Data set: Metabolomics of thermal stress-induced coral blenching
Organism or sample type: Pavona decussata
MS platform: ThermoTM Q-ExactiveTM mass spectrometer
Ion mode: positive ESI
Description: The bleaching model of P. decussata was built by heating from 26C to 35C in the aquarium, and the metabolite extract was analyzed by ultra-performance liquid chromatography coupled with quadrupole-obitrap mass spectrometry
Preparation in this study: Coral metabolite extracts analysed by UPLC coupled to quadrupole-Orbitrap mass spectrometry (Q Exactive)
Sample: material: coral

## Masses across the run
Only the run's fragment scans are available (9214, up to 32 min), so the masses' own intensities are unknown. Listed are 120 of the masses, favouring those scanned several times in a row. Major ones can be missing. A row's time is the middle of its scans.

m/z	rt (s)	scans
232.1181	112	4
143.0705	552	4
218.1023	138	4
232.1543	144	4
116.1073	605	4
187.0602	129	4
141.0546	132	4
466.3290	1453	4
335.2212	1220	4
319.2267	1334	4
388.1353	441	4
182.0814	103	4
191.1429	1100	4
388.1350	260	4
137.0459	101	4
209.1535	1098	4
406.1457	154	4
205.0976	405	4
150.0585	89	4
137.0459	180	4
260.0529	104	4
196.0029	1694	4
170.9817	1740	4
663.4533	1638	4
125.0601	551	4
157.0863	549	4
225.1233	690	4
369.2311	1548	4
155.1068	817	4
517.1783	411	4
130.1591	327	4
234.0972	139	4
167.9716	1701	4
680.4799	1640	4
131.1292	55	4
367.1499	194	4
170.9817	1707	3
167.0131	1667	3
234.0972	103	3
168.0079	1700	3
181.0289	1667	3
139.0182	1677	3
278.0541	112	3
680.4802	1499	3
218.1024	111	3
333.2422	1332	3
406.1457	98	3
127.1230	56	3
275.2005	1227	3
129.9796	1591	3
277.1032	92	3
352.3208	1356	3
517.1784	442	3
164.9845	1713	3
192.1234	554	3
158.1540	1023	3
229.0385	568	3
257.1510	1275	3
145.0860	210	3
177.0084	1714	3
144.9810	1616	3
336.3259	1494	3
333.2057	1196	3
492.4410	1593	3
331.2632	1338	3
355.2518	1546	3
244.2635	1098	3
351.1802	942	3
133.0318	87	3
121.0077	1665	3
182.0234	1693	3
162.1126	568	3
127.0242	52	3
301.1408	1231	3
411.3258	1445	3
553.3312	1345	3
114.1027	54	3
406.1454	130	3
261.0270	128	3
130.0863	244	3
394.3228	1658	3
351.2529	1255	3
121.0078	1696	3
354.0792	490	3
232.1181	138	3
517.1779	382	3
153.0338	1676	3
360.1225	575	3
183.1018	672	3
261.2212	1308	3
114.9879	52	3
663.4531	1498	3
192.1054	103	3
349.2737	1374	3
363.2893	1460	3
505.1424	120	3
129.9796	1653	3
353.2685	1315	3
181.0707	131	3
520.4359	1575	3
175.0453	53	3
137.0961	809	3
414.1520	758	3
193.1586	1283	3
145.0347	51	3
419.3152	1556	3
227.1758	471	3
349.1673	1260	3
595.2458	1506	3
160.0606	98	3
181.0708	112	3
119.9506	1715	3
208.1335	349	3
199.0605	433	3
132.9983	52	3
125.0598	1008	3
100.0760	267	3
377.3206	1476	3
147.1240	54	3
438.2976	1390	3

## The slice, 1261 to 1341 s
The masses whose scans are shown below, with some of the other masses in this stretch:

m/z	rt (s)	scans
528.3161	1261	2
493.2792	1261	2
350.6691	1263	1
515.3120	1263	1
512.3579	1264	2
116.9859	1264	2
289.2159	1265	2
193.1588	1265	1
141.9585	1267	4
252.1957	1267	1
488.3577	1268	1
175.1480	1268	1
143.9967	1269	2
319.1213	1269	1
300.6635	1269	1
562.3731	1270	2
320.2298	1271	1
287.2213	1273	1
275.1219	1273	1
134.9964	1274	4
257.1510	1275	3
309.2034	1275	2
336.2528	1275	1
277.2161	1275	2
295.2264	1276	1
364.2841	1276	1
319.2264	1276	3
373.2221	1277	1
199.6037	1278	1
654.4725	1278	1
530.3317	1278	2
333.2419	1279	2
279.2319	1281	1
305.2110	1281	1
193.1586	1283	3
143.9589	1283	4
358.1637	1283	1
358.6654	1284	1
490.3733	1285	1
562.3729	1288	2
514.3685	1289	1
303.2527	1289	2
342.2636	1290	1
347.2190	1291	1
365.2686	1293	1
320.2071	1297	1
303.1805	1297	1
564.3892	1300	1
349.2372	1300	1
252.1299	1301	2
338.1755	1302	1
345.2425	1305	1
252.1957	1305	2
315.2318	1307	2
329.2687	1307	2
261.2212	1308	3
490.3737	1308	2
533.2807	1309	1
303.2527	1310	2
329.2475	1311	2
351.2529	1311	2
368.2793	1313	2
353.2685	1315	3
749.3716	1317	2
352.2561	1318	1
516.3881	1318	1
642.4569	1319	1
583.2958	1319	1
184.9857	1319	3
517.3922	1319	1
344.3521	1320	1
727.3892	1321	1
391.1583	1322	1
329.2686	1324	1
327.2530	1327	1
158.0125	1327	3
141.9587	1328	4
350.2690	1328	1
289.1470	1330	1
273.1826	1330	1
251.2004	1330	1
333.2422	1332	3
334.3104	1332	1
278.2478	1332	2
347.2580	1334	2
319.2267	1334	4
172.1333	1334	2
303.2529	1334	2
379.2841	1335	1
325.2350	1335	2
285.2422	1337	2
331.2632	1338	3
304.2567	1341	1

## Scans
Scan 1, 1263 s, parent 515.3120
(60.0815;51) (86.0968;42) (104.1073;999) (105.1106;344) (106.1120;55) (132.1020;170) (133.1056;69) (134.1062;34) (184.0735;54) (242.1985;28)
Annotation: Small ions: 132.1020 C6H14NO2+, 104.1073 C5H14NO+, 60.0815 C3H10N+. Commonly read as 104.1073 (choline), though other structures fit.

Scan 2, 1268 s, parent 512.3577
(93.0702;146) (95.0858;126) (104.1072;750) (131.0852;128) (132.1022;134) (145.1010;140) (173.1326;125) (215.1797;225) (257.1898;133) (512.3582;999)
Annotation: [M+H]+ of C28H49NO7; a weak lead is LDGCC 18:3, CCC=CCC=CCC=CCCCCCCCC(=O)OCC(O)COC(OCC[N+](C)(C)C)C(=O)[O-] or something close to it. (p = 0.69).
Peaks:
93.0702 = C7H9+
95.0858 = C7H11+
104.1072 = C5H14NO+
131.0852 = C10H11+
132.1022 = C6H14NO2+
145.1010 = C11H13+
173.1326 = C13H17+
215.1797 = C16H23+
257.1898 = C18H25O+
512.3582 = C28H50NO7+ (precursor)

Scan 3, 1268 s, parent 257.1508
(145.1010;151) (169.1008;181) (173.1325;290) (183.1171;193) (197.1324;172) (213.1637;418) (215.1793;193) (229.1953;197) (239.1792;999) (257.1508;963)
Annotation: C15H22NaO2+; most likely C15H22O2 as [M+Na]+. No structure assigned. (p = 0.73).
Possible structures for C15H22O2 [M+Na]+ (probability):
Polygodial, CC1(C)CCCC2(C)C(C=O)C(C=O)=CCC12 (0.34)
Zizanoic acid, C=C1C2CCC(C(=O)O)C23CCC(C3)C1(C)C (0.03)
CC1CCC2C(C(=O)O)=CC3CC(C)(C)CC132 (0.03)
other (0.60)
Peaks:
145.1010 = C11H13+ (loss of C4H9NaO2)
169.1008 = C13H13+
173.1325 = C13H17+ (loss of C2H5NaO2)
183.1171 = C14H15+
197.1324 = C15H17+
257.1508 = C15H22NaO2+ (precursor)

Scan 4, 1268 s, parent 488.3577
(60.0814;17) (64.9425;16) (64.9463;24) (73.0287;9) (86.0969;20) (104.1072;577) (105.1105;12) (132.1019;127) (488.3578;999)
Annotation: Likely CCCCCCC=CCCCCCCCC(=O)OCC(O)COC(OCC[N+](C)(C)C)C(=O)[O-] or a close isomer (C26H49NO7, [M+H]+). (p = 0.77).
Peaks:
104.1072 = C5H14NO+
132.1019 = C6H14NO2+
488.3578 = C26H50NO7+ (precursor)

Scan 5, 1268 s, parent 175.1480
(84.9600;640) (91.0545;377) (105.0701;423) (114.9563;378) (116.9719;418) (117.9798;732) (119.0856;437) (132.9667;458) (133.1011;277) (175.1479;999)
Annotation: Tentative composition C13H19+. Much of the strong signal is not assigned to this ion.

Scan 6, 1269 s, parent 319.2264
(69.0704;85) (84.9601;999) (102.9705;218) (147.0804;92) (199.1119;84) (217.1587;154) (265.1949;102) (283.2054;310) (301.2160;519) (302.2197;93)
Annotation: Ion formula C20H31O3+; adduct and structure open.

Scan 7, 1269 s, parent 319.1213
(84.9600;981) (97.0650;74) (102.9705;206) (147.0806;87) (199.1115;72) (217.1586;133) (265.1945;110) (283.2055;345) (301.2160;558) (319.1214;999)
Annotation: Small ions: 97.0650 C6H9O+.

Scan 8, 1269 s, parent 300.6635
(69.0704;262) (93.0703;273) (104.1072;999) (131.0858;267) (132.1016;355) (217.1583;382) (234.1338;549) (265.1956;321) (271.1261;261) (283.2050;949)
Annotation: Small ions: 93.0703 C7H9+, 69.0704 C5H9+.

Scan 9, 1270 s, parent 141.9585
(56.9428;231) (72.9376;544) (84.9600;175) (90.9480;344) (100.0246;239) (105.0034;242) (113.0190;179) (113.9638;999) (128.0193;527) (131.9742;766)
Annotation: Likely iron adduct ion: FeC3H4NO2+. (p = 0.93)

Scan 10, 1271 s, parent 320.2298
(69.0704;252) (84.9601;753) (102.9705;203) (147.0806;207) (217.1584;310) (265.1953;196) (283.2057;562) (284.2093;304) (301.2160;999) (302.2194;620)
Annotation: Ion formula C20H31O3+; adduct and structure open. The selected precursor is its M+1 isotope peak. (p = 0.97)

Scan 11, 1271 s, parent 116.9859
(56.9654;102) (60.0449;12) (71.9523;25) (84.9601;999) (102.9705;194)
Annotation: Reads as inorganic or metal-containing ion. (p = 0.80)

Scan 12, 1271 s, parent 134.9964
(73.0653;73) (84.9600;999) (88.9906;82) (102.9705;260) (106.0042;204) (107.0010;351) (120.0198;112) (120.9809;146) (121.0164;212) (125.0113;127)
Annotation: Reads as metal adduct ion. (p = 0.83)

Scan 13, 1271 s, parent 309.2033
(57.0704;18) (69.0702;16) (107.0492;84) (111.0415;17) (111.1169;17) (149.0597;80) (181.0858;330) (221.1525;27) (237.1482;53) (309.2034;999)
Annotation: C16H30NaO4+; most likely C16H30O4 as [M+Na]+. No structure assigned.

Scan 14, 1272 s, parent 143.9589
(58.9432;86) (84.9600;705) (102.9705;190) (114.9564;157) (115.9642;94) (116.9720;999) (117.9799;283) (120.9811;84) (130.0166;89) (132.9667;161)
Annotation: Reads as inorganic or metal-containing ion. (p = 0.80)

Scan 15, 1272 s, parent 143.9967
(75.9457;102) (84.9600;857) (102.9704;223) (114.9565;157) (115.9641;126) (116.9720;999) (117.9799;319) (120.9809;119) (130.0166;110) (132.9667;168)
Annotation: Reads as inorganic or metal-containing ion. (p = 0.80)

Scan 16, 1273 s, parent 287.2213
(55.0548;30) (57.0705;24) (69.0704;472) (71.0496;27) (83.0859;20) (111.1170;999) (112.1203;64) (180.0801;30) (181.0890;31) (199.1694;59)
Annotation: Appears at about the same time as scan 13, and the two masses fit one molecule, C16H30O4, as [M+Na]+ there and [M+H]+ here. 2,2,4-Trimethyl-1,3-pentadienol diisobutyrate, CC(C)C(=O)OCC(C)(C)C(OC(=O)C(C)C)C(C)C; C16H30O4, [M+H]+. No standard was run. (p = 0.93). Class: Carboxylic acids and derivatives.
Possible structures for C16H30O4 [M+H]+ (probability):
2,2,4-Trimethyl-1,3-pentadienol diisobutyrate, CC(C)C(=O)OCC(C)(C)C(OC(=O)C(C)C)C(C)C (0.93)
other (0.07)
Peaks:
69.0704 = C5H9+
111.1170 = C8H15+ (loss of C8H16O4)
199.1694 = C12H23O2+ (loss of C4H8O2)

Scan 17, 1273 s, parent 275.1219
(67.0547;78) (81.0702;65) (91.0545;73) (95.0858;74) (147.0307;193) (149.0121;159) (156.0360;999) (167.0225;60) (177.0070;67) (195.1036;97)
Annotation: Small ions: 95.0858 C7H11+, 91.0545 C7H7+, 81.0702 C6H9+, 67.0547 C5H7+. Ranked ion formulas (unconfirmed): C15H19N2OS+ 0.18.

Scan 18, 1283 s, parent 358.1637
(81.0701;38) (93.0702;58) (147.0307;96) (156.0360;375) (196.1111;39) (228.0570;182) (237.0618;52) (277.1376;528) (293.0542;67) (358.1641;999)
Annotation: Small ions: 93.0702 C7H9+, 81.0701 C6H9+.

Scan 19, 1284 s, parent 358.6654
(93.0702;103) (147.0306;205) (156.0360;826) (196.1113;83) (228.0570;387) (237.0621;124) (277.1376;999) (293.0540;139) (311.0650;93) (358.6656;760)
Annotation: Small ions: 93.0702 C7H9+.

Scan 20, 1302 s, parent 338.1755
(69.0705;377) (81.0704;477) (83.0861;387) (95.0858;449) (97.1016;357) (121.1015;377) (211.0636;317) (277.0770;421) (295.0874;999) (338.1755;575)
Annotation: Small ions: 121.1015 C9H13+, 97.1016 C7H13+, 95.0858 C7H11+, 83.0861 C6H11+, 81.0704 C6H9+, 69.0705 C5H9+.

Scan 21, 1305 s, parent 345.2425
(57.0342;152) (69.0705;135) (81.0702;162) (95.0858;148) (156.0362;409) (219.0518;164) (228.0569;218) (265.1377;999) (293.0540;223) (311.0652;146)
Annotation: Small ions: 95.0858 C7H11+, 81.0702 C6H9+, 69.0705 C5H9+, 57.0342 C3H5O+.

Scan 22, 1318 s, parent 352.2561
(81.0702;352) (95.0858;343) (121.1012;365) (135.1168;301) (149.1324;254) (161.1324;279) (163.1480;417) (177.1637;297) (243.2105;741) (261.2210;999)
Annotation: Tentatively the lipid MG 18:4 (C21H34O4, [M+H]+). The selected precursor is its M+1 isotope peak. (p = 0.53)

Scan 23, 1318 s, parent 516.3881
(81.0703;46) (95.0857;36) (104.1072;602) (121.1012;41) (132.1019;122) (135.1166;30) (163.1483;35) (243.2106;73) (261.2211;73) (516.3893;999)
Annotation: Small ions: 163.1483 C12H19+, 135.1166 C10H15+, 132.1019 C6H14NO2+, 121.1012 C9H13+, 104.1072 C5H14NO+, 95.0857 C7H11+, 81.0703 C6H9+. Commonly read as 104.1072 (choline), though other structures fit. Ranked ion formulas (unconfirmed): C28H54NO7+ 0.26.

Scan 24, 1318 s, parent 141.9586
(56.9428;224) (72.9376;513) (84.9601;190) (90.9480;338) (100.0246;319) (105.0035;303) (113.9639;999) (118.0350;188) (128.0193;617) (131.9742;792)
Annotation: Likely iron adduct ion: FeC3H4NO2+. (p = 0.93)

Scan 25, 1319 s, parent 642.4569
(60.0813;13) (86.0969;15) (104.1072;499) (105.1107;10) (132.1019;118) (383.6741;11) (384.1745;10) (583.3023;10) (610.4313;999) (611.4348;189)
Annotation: Losses from the precursor: CH4O to 610.4313. Ranked ion formulas (unconfirmed): C35H64NO9+ 0.65. Assuming C35H64NO9+: assigned product ions: 610.4313 C34H60NO8+, 132.1019 C6H14NO2+, 104.1072 C5H14NO+.

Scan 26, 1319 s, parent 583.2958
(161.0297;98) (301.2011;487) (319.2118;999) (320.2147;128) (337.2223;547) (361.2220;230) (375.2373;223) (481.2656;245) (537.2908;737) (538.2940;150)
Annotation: Losses from the precursor: CH2O2 to 537.2908. Ranked ion formulas (unconfirmed): C26H47O14+ 0.90. The first would be C26H46O14 as [M+H]+. Assuming C26H47O14+: peaks explained: 537.2908 C25H45O12+, 481.2656 C22H41O11+, 375.2373 C19H35O7+, 361.2220 C18H33O7+, 337.2223 C16H33O7+, 319.2118 C16H31O6+, 301.2011 C16H29O5+.

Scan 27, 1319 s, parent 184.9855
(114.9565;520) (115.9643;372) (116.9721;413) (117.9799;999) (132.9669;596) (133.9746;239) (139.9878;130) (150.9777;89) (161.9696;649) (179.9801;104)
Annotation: Reads as inorganic or metal-containing ion. (p = 0.80)

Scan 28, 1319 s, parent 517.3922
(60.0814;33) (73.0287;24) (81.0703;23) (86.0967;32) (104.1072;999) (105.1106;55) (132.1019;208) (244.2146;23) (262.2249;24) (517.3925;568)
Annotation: Small ions: 132.1019 C6H14NO2+, 104.1072 C5H14NO+. Commonly read as 104.1072 (choline), though other structures fit. Ranked ion formulas (unconfirmed): C31H54N2O2P+ 0.29.

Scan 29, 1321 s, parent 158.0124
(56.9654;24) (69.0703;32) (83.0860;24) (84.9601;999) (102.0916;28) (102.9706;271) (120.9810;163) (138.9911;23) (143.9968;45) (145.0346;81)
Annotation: Likely calcium adduct ion: CaC4H8NO3+. (p = 0.67)

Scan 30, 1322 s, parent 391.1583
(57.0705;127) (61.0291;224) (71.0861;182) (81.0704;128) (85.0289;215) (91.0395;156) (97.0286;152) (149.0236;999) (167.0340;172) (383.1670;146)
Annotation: Small ions: 97.0286 C5H5O2+, 91.0395 C3H7O3+, 85.0289 C4H5O2+, 81.0704 C6H9+, 71.0861 C5H11+, 61.0291 C2H5O2+, 57.0705 C4H9+. Ranked ion formulas (unconfirmed): C17H27O10+ 0.28.

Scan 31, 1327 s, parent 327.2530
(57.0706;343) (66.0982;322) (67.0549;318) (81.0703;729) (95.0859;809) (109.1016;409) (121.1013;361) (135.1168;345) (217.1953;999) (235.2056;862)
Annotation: Tentatively the lipid MG 16:2 (C19H34O4, [M+H]+). (p = 0.66).
Peaks:
57.0706 = C4H9+
67.0549 = C5H7+
81.0703 = C6H9+
95.0859 = C7H11+
109.1016 = C8H13+
121.1013 = C9H13+
135.1168 = C10H15+ (loss of C9H20O4)
217.1953 = C16H25+
235.2056 = C16H27O+ (loss of C3H8O3)

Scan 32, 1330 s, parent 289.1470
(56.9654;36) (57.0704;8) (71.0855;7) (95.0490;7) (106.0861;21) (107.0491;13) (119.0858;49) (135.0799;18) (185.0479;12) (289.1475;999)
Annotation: Small ions: 119.0858 C9H11+, 106.0861 C4H12NO2+, 71.0855 C5H11+, 57.0704 C4H9+.

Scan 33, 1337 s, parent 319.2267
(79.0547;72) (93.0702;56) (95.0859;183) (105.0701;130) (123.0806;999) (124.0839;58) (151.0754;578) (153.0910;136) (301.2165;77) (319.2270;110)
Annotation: Ion formula C20H31O3+; adduct and structure open. (p = 0.99).
Peaks:
79.0547 = C6H7+
93.0702 = C7H9+
95.0859 = C7H11+
105.0701 = C8H9+
123.0806 = C8H11O+ (loss of C12H20O2)
151.0754 = C9H11O2+ (loss of C11H20O)
153.0910 = C9H13O2+ (loss of C11H18O)
301.2165 = C20H29O2+ (loss of H2O)
319.2270 = C20H31O3+ (precursor)

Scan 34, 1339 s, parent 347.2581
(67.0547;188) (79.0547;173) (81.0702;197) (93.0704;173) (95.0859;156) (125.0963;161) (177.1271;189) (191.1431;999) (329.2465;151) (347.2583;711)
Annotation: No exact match. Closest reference: FA 18:3;O ([M+H-H2O]+ 277.2162), shifted by +70.0419 (+C4H6O). That gives C22H35O3+. Treat the relationship as a lead only.
Peaks:
67.0547 = C5H7+
79.0547 = C6H7+
81.0702 = C6H9+
93.0704 = C7H9+
95.0859 = C7H11+
125.0963 = C8H13O+
177.1271 = C12H17O+ (loss of C10H18O2)
191.1431 = C13H19O+ (loss of C9H16O2)
347.2583 = C22H35O3+ (precursor)

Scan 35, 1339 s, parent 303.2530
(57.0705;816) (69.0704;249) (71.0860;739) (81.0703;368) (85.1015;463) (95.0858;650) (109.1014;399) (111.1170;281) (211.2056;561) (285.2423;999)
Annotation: C17H34O4, seen as [M+H]+: MG 14:0.
Peaks:
57.0705 = C4H9+
69.0704 = C5H9+
71.0860 = C5H11+
81.0703 = C6H9+
85.1015 = C6H13+
95.0858 = C7H11+
109.1014 = C8H13+
111.1170 = C8H15+ (loss of C9H20O4)
211.2056 = C14H27O+ (loss of C3H8O3)
285.2423 = C17H33O3+ (loss of H2O)

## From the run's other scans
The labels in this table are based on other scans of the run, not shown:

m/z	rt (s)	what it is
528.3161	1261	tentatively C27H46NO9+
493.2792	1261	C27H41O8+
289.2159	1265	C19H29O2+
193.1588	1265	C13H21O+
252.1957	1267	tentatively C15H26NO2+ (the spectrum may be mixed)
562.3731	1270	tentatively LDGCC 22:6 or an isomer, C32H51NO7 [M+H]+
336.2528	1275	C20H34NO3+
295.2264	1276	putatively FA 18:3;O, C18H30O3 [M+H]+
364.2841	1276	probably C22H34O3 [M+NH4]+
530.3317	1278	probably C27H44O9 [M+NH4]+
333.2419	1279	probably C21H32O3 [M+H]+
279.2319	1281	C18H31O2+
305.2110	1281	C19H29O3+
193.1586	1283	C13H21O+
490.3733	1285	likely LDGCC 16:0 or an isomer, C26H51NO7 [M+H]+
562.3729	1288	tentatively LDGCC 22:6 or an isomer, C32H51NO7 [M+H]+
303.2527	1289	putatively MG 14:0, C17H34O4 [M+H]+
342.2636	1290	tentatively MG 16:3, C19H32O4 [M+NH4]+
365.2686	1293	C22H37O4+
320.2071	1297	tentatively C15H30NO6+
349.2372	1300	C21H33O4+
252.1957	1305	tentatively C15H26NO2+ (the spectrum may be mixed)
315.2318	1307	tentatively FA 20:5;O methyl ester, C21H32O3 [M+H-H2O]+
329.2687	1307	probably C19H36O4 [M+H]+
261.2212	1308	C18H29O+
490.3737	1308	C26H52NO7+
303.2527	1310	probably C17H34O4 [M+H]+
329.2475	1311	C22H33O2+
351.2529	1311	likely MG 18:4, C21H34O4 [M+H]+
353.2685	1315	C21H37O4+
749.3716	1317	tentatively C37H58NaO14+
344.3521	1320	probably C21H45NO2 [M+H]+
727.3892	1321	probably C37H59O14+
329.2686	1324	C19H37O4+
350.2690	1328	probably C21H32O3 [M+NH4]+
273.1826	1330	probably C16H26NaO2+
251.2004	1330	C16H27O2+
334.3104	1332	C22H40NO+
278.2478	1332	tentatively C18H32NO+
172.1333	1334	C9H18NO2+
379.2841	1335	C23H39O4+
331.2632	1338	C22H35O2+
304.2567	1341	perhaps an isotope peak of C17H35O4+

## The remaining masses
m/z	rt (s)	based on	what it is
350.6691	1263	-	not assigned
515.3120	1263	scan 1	not assigned
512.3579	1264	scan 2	tentatively LDGCC 18:3 or an isomer, C28H49NO7 [M+H]+
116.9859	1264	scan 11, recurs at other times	probably an inorganic or metal-containing ion (perhaps background, or a peak's tail)
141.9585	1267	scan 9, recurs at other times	probably an iron adduct ion (perhaps background, or a peak's tail)
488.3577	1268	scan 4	likely CCCCCCC=CCCCCCCCC(=O)OCC(O)COC(OCC[N+](C)(C)C)C(=O)[O-] or an isomer, C26H49NO7 [M+H]+
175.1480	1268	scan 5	tentatively C13H19+ (the spectrum may be mixed)
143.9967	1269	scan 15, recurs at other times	probably an inorganic or metal-containing ion (perhaps background, or a peak's tail)
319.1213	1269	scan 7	not assigned
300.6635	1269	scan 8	not assigned
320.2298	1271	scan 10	perhaps an isotope peak of C20H31O3+
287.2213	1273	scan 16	2,2,4-Trimethyl-1,3-pentadienol diisobutyrate, C16H30O4 [M+H]+, usually a lab contaminant
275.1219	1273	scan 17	not assigned
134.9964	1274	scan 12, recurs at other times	probably a metal adduct ion (perhaps background, or a peak's tail)
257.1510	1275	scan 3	probably C15H22O2 [M+Na]+
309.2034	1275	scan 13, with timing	probably [M+Na]+ of the molecule that gives 287.2213 (C16H30O4), usually a lab contaminant
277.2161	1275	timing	probably [M+H-H2O]+ of the molecule that gives 295.2264 (putatively FA 18:3;O)
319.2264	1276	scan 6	probably C20H31O3+
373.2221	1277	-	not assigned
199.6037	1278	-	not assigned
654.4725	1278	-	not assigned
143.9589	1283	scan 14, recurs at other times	probably an inorganic or metal-containing ion (perhaps background, or a peak's tail)
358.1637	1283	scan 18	not assigned
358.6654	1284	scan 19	not assigned
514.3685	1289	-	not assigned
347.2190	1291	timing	probably [M+Na]+ of the molecule that gives 342.2636 (tentatively MG 16:3)
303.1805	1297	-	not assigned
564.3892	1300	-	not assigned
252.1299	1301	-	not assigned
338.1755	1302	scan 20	not assigned
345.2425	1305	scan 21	not assigned
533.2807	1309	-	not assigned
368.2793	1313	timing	probably [M+NH4]+ of the molecule that gives 351.2529 (likely MG 18:4)
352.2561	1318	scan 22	perhaps an isotope peak of C21H35O4+
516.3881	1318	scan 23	not assigned
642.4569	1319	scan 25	not assigned
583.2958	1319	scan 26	not assigned
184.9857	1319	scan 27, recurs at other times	probably an inorganic or metal-containing ion (perhaps background, or a peak's tail)
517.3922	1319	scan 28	not assigned
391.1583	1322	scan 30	not assigned
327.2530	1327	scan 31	tentatively MG 16:2, C19H34O4 [M+H]+
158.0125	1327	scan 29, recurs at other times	probably a calcium adduct ion (perhaps background, or a peak's tail)
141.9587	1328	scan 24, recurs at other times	probably an iron adduct ion (perhaps background, or a peak's tail)
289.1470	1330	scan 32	not assigned
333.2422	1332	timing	probably [M+H]+ of the molecule that gives 350.2690 (C21H32O3)
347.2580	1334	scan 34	C22H35O3+
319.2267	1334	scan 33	C20H31O3+
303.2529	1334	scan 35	putatively MG 14:0, C17H34O4 [M+H]+
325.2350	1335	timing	probably [M+Na]+ of the molecule that gives 303.2529 (putatively MG 14:0)
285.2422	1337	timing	probably [M+H-H2O]+ of the molecule that gives 303.2529 (putatively MG 14:0)

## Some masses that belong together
- At 1273 s, 2 masses probably come from one molecule, 2,2,4-Trimethyl-1,3-pentadienol diisobutyrate (C16H30O4), usually a lab contaminant: 287.2213 [M+H]+ and 309.2034 [M+Na]+.
- At 1276 s, 2 masses probably come from one molecule, putatively FA 18:3;O (C18H30O3): 295.2264 [M+H]+ and 277.2161 [M+H-H2O]+.
- At 1290 s, 2 masses probably come from one molecule, tentatively MG 16:3 (C19H32O4): 342.2636 [M+NH4]+ and 347.2190 [M+Na]+.
- At 1311 s, 2 masses probably come from one molecule, likely MG 18:4 (C21H34O4): 351.2529 [M+H]+ and 368.2793 [M+NH4]+.
- At 1328 s, 2 masses probably come from one molecule, C21H32O3: 350.2690 [M+NH4]+ and 333.2422 [M+H]+.
- At 1334 s, 3 masses probably come from one molecule, putatively MG 14:0 (C17H34O4): 303.2529 [M+H]+, 325.2350 [M+Na]+ and 285.2422 [M+H-H2O]+.